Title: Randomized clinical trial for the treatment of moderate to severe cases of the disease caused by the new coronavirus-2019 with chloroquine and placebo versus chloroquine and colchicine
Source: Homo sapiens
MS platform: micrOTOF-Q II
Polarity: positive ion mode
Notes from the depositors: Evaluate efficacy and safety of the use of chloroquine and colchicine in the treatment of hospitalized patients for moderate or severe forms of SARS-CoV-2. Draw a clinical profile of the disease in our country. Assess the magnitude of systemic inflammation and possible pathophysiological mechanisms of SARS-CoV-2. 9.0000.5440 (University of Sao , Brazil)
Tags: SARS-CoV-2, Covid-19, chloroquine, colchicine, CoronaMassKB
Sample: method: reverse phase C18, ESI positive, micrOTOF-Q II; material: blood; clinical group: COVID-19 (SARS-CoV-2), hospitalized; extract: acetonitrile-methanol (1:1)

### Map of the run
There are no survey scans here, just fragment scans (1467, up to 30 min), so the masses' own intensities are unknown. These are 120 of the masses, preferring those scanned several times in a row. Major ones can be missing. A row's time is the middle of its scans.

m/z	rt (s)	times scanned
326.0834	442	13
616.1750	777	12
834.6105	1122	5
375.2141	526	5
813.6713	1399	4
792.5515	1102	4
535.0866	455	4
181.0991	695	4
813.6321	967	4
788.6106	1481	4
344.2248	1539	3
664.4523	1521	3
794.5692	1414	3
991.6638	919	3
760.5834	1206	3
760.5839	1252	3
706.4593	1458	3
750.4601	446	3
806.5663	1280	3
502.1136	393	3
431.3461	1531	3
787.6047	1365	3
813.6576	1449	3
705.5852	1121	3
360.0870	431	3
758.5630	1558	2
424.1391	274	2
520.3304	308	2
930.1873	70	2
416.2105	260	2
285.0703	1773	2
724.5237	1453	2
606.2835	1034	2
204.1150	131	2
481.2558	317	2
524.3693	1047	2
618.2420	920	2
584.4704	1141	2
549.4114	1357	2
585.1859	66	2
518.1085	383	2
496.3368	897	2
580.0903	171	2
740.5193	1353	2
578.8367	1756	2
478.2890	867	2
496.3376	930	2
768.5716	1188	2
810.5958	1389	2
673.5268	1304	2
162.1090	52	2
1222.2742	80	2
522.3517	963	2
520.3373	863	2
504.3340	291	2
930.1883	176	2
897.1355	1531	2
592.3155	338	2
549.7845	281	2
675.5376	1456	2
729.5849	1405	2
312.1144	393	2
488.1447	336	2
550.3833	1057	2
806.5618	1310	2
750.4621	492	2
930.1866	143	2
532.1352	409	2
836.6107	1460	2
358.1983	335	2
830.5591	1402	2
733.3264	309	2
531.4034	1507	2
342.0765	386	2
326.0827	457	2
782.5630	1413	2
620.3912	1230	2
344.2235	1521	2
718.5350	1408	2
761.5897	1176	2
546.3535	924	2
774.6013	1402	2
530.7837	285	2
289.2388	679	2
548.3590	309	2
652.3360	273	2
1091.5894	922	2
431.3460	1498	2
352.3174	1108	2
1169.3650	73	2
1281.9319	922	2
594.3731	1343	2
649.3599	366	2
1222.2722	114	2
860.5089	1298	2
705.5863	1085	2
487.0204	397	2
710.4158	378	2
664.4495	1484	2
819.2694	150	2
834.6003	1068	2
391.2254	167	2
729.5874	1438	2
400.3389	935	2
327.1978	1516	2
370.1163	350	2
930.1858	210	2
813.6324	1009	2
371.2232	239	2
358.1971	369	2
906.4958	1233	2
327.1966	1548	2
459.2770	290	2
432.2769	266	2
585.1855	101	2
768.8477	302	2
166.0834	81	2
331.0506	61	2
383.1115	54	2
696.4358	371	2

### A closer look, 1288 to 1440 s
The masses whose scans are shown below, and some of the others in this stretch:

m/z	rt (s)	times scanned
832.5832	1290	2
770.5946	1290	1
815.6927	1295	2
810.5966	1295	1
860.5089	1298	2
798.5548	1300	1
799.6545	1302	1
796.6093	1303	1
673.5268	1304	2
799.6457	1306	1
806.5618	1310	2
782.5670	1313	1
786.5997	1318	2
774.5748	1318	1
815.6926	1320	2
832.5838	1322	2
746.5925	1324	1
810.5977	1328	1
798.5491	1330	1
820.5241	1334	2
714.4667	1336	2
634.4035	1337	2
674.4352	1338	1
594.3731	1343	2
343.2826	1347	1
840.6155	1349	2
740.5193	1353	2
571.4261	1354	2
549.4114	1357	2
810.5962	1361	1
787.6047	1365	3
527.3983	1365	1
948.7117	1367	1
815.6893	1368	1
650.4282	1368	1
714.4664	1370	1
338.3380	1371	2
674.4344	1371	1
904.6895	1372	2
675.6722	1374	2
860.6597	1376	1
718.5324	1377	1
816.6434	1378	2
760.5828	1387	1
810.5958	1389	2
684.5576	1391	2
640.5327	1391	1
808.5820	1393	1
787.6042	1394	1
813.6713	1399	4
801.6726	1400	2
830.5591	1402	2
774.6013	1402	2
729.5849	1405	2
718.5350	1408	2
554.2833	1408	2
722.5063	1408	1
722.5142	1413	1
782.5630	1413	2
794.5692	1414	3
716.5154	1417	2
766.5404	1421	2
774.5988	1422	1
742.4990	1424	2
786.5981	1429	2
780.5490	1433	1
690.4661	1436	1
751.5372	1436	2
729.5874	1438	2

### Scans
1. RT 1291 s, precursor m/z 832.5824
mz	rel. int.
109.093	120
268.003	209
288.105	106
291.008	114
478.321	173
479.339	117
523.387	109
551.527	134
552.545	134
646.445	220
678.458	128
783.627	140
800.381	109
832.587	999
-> Tentatively the lipid PC 38:4 (C46H84NO8P, [M+Na]+). This ion alone may not settle the call. Estimated probability 0.67.
Fragment ions: m/z 478.321 C22H50NNaO6P+ | m/z 832.587 C46H84NNaO8P+ precursor

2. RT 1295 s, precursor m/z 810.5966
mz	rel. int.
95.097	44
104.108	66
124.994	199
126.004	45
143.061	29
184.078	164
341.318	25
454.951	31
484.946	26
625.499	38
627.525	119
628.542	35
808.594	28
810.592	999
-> Tentative composition C46H85NO8P+.

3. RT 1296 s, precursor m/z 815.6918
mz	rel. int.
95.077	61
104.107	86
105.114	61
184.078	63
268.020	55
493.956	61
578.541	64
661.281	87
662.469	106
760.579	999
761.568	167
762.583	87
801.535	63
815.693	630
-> By mass alone: 105.114 C3H13N4+, 104.107 C5H14NO+. No formula scored well. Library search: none.

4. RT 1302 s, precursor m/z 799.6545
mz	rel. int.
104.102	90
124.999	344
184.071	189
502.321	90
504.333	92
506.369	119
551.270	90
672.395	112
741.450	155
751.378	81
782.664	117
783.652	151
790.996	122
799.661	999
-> No formula scored well. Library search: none.

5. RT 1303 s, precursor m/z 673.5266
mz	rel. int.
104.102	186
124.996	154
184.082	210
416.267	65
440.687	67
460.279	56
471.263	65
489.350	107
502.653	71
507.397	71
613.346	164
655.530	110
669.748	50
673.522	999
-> Tentative composition C37H74N2O6P+.

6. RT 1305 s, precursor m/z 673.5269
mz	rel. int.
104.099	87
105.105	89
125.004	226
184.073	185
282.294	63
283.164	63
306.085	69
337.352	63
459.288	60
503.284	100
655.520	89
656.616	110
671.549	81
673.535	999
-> Fragments are those of a sphingomyelin. Mass fits SM 32:2;O2, C37H73N2O6P, as [M+H]+.
Fragment ions: m/z 459.288 C24H44O6P+ | m/z 655.520 C37H72N2O5P+ (H2O lost)

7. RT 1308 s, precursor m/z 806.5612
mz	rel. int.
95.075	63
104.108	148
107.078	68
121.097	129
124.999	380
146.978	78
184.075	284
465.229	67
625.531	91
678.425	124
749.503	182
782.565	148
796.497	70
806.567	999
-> Ion C46H81NO8P+, likely [M+H]+ of C46H80NO8P; structure open. Estimated probability 0.74. Class: Glycerophospholipids.
Fragment ions: m/z 104.108 C5H14NO+ | m/z 124.999 C2H6O4P+ | m/z 184.075 C12H10NO+ | m/z 749.503 C43H74O8P+ (C3H7N lost) | m/z 806.567 C46H81NO8P+ precursor

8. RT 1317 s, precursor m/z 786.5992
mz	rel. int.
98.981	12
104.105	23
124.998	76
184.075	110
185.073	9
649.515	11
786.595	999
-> phosphatidylcholine; PC 36:2; C44H84NO8P; [M+H]+.
Fragment ions: m/z 124.998 C2H6O4P+ | m/z 184.075 C12H10NO+ | m/z 786.595 C44H85NO8P+ precursor

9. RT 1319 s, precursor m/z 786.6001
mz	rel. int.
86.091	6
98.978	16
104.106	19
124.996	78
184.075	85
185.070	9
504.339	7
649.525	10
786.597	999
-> phosphatidylcholine; PC 36:2; C44H84NO8P; [M+H]+.
Fragment ions: m/z 104.106 C5H14NO+ | m/z 184.075 C12H10NO+ | m/z 504.339 C26H51NO6P+ | m/z 786.597 C44H85NO8P+ precursor

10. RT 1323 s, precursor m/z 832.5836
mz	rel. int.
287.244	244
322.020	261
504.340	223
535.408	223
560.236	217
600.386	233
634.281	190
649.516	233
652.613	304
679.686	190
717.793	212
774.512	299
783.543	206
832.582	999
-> Tentative composition C46H84NNaO8P+. This ion alone may not settle the call. Estimated probability 0.67.

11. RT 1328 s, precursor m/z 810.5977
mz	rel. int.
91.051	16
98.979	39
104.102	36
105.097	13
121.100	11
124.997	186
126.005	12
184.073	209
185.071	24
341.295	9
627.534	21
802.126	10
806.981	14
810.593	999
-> [M+H]+ of PC 38:4, C46H84NO8P (rule-based lipid annotation). Only the total of carbons and double bonds is known.
Fragment ions: m/z 121.100 C9H13+ | m/z 184.073 C5H15NO4P+ | m/z 627.534 C41H71O4+ | m/z 810.593 C46H85NO8P+ precursor

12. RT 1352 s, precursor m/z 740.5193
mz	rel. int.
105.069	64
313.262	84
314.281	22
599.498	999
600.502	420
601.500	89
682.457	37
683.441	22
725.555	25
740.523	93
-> phosphatidylethanolamine; PE 36:4; C41H74NO8P; [M+H]+.
Fragment ions: m/z 105.069 C8H9+ | m/z 599.498 C39H67O4+ | m/z 740.523 C41H75NO8P+ precursor

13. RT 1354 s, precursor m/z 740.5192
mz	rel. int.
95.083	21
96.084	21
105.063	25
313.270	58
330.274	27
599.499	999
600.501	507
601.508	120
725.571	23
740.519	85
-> Level 3: PE 36:4 | C41H74NO8P | [M+H]+.
Fragment ions: m/z 313.270 C19H37O3+ | m/z 599.499 C39H67O4+ | m/z 740.519 C41H75NO8P+ precursor

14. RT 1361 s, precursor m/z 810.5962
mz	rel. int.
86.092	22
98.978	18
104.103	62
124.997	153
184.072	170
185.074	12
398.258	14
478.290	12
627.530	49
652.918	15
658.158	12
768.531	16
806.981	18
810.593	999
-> [M+H]+ of PC 38:4, C46H84NO8P (rule-based lipid annotation). Only the total of carbons and double bonds is known.
Fragment ions: m/z 184.072 C5H15NO4P+ | m/z 478.290 C23H45NO7P+ | m/z 810.593 C46H85NO8P+ precursor

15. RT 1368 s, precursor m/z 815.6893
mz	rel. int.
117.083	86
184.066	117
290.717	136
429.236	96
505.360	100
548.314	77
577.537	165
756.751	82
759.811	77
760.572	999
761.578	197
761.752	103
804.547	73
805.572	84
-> Tentative composition C47H94N2O6P+. The selected precursor is its M+2 isotope peak.

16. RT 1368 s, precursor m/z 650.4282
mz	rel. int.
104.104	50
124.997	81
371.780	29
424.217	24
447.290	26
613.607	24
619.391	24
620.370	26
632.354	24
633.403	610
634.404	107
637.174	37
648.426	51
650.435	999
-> Losses from the precursor: NH3 to 633.403. No formula scored well. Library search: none.

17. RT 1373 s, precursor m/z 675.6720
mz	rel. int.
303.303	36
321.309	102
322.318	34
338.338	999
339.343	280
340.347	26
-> Tentatively the lipid FA 22:1 amide (C22H43NO, [2M+H]+). This ion alone may not settle the call. Estimated probability 0.63.
Fragment ions: m/z 338.338 C22H44NO+

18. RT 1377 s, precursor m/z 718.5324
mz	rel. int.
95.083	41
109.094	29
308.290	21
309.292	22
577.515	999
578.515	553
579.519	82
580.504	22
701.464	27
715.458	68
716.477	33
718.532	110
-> Level 3: PE 34:1 | C39H76NO8P | [M+H]+.
Fragment ions: m/z 577.515 C37H69O4+ | m/z 578.515 C36H68NO4+ | m/z 718.532 C39H77NO8P+ precursor

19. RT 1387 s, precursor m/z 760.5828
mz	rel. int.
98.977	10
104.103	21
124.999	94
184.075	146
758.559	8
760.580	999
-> PC 34:1, C42H82NO8P, [M+H]+; phosphatidylcholine by its class-specific fragments.
Fragment ions: m/z 124.999 C2H6O4P+ | m/z 184.075 C12H10NO+ | m/z 760.580 C42H83NO8P+ precursor

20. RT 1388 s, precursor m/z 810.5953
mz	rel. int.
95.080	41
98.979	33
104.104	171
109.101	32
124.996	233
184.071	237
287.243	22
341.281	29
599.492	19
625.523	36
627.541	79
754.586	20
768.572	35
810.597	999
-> phosphatidylcholine; PC 38:4; C46H84NO8P; [M+H]+.
Fragment ions: m/z 109.101 C8H13+ | m/z 341.281 C24H37O+ | m/z 625.523 C41H69O4+ | m/z 810.597 C46H85NO8P+ precursor

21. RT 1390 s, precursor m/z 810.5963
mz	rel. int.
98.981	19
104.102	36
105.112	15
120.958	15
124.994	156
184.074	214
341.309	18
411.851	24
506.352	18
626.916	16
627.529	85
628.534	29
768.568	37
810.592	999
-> phosphatidylcholine; PC 38:4; C46H84NO8P; [M+H]+.

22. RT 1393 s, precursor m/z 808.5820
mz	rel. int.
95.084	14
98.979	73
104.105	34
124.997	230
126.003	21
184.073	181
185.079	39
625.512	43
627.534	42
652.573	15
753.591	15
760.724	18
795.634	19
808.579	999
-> Lipid: PC 38:5 (C46H82NO8P, [M+H]+).
Fragment ions: m/z 95.084 C7H11+ | m/z 104.105 C5H14NO+ | m/z 184.073 C5H15NO4P+ | m/z 627.534 C41H71O4+ | m/z 652.573 C40H79NO3P+ | m/z 808.579 C46H83NO8P+ precursor

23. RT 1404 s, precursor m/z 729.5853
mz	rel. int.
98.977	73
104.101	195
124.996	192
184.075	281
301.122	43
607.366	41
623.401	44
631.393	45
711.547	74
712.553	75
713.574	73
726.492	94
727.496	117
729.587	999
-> SM 36:2;O2, C41H81N2O6P, [M+H]+; sphingomyelin by its class-specific fragments. Only the total of carbons and double bonds is known.
Fragment ions: m/z 124.996 C4HN2O3+ | m/z 184.075 C12H10NO+ | m/z 729.587 C41H82N2O6P+ precursor

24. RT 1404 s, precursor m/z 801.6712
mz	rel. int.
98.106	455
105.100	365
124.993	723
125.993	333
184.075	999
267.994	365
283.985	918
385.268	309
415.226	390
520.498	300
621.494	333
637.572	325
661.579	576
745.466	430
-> By mass alone: 105.100 C4H13N2O+. No formula scored well. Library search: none.

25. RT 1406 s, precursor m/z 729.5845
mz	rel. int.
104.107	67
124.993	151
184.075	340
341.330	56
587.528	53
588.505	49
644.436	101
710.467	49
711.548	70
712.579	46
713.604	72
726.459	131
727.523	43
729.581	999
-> sphingomyelin; SM 36:2;O2; C41H81N2O6P; [M+H]+. Only the total of carbons and double bonds is known.
Fragment ions: m/z 104.107 C5H14NO+ | m/z 184.075 C12H10NO+ | m/z 729.581 C41H82N2O6P+ precursor

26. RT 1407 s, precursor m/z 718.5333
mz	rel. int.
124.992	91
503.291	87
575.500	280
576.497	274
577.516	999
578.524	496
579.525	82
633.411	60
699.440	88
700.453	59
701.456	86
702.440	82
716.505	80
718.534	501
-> PE 34:1, C39H76NO8P, [M+H]+; phosphatidylethanolamine by its class-specific fragments.
Fragment ions: m/z 575.500 C37H67O4+ | m/z 576.497 C36H66NO4+ | m/z 577.516 C37H69O4+ | m/z 578.524 C33H73NO4P+ | m/z 718.534 C39H77NO8P+ precursor

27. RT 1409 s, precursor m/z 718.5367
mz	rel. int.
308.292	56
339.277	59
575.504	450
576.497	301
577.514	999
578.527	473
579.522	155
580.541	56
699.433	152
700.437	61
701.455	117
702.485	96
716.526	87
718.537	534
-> PE 34:1, C39H76NO8P, [M+H]+; phosphatidylethanolamine by its class-specific fragments. Only the total of carbons and double bonds is known.
Fragment ions: m/z 308.292 C20H38NO+ | m/z 575.504 C37H67O4+ | m/z 576.497 C36H66NO4+ | m/z 577.514 C37H69O4+ | m/z 578.527 C33H73NO4P+ | m/z 718.537 C39H77NO8P+ precursor

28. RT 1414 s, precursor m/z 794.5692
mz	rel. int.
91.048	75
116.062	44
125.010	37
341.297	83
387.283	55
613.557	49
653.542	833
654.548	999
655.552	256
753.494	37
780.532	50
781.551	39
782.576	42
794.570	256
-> Fragments are those of a phosphatidylethanolamine. Mass fits PE 40:5, C45H80NO8P, as [M+H]+.
Fragment ions: m/z 613.557 C41H73O3+ | m/z 794.570 C45H81NO8P+ precursor

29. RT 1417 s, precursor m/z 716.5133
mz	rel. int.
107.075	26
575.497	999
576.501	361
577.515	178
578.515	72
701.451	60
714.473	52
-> The ion is C39H75NO8P+. Estimated probability 1.00. Class: Glycerophospholipids.

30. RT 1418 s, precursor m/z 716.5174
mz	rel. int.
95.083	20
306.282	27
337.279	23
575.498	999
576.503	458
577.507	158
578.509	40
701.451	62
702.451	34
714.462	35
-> Fragments are those of a phosphatidylethanolamine. Mass fits PE 34:2, C39H74NO8P, as [M+H]+. Only the total of carbons and double bonds is known.
Fragment ions: m/z 575.498 C37H67O4+

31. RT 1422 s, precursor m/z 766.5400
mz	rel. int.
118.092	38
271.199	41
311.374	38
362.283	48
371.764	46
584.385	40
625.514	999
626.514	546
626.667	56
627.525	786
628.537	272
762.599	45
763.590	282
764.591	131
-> Tentative composition C43H77NO8P+.

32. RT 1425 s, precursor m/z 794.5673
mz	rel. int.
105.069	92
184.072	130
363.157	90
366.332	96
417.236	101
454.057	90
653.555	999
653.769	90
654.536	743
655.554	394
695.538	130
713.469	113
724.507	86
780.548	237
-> Tentative composition C45H81NO8P+. Estimated probability 0.74. Class: Glycerophospholipids.
Fragment ions: m/z 105.069 C8H9+ | m/z 184.072 C5H15NO4P+ | m/z 724.507 C44H71NO5P+ | m/z 780.548 C44H79NO8P+ (CH2 lost)

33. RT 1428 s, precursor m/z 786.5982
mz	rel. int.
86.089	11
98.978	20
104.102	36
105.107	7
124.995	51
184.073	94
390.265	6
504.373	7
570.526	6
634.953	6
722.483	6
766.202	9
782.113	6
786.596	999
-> Lipid: PC 36:2 (C44H84NO8P, [M+H]+).
Fragment ions: m/z 390.265 C23H36NO4+ | m/z 786.596 C44H85NO8P+ precursor

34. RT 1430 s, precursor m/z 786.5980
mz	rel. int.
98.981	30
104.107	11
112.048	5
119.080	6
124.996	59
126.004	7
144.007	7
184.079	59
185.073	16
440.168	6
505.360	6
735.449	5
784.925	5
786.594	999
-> The ion is C44H85NO8P+.

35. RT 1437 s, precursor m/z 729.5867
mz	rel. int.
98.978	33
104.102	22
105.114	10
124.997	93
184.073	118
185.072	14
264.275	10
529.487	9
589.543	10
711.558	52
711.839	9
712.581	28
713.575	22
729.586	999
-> SM 36:2;O2, C41H81N2O6P, [M+H]+; sphingomyelin by its class-specific fragments.
Fragment ions: m/z 124.997 C4HN2O3+ | m/z 184.073 C5H15NO4P+ | m/z 729.586 C41H82N2O6P+ precursor

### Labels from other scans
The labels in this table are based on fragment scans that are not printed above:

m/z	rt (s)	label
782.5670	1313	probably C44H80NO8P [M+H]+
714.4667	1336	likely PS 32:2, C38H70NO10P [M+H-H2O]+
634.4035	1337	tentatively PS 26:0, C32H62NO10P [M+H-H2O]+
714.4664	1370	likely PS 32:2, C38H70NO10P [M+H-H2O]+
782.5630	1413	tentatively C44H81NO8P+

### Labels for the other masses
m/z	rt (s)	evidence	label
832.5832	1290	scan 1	tentatively PC 38:4, C46H84NO8P [M+Na]+
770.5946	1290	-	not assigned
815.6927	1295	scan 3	not assigned
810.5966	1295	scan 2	tentatively C46H85NO8P+
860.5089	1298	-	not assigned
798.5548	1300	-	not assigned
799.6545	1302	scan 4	not assigned
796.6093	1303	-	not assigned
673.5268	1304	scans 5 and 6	SM 32:2;O2, C37H73N2O6P [M+H]+
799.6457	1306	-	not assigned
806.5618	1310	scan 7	probably C46H80NO8P [M+H]+
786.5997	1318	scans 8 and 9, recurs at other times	PC 36:2, C44H84NO8P [M+H]+ (perhaps background, or a peak's tail)
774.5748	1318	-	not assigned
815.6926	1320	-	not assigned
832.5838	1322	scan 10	tentatively C46H84NNaO8P+
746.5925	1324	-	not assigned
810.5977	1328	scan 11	PC 38:4, C46H84NO8P [M+H]+
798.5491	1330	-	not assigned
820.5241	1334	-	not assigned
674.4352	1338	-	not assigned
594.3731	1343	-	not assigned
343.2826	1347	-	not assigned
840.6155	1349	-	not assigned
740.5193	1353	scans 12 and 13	PE 36:4, C41H74NO8P [M+H]+
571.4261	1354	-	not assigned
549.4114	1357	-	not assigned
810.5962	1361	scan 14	PC 38:4, C46H84NO8P [M+H]+
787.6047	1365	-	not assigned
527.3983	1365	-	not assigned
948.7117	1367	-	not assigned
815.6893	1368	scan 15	perhaps an isotope peak of C47H94N2O6P+
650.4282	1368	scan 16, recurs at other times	not assigned (perhaps background, or a peak's tail)
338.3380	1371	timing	probably [M+H]+ of the molecule that gives 675.6722 (tentatively FA 22:1 amide), usually a lab contaminant
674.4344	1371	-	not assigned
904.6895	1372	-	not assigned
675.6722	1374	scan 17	tentatively FA 22:1 amide, C22H43NO [2M+H]+, usually a lab contaminant
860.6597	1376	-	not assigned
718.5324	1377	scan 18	PE 34:1, C39H76NO8P [M+H]+
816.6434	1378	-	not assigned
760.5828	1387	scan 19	PC 34:1, C42H82NO8P [M+H]+
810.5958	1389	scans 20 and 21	PC 38:4, C46H84NO8P [M+H]+
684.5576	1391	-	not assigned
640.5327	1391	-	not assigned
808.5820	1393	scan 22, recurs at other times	PC 38:5, C46H82NO8P [M+H]+ (perhaps background, or a peak's tail)
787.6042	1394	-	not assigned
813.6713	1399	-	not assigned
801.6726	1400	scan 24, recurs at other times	not assigned (perhaps background, or a peak's tail)
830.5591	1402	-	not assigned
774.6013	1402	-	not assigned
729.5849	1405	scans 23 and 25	SM 36:2;O2, C41H81N2O6P [M+H]+
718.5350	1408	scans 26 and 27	PE 34:1, C39H76NO8P [M+H]+
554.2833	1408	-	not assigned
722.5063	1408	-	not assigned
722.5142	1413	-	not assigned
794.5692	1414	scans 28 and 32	PE 40:5, C45H80NO8P [M+H]+
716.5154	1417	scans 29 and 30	PE 34:2, C39H74NO8P [M+H]+
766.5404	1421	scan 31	tentatively C43H77NO8P+
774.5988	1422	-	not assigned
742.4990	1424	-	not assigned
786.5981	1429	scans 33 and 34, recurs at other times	PC 36:2, C44H84NO8P [M+H]+ (perhaps background, or a peak's tail)
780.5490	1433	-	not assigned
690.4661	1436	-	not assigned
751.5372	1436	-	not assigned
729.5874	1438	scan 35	SM 36:2;O2, C41H81N2O6P [M+H]+

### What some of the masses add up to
- At 1374 s, 2 masses probably come from one molecule, tentatively FA 22:1 amide (C22H43NO), usually a lab contaminant: 675.6722 [2M+H]+ and 338.3380 [M+H]+.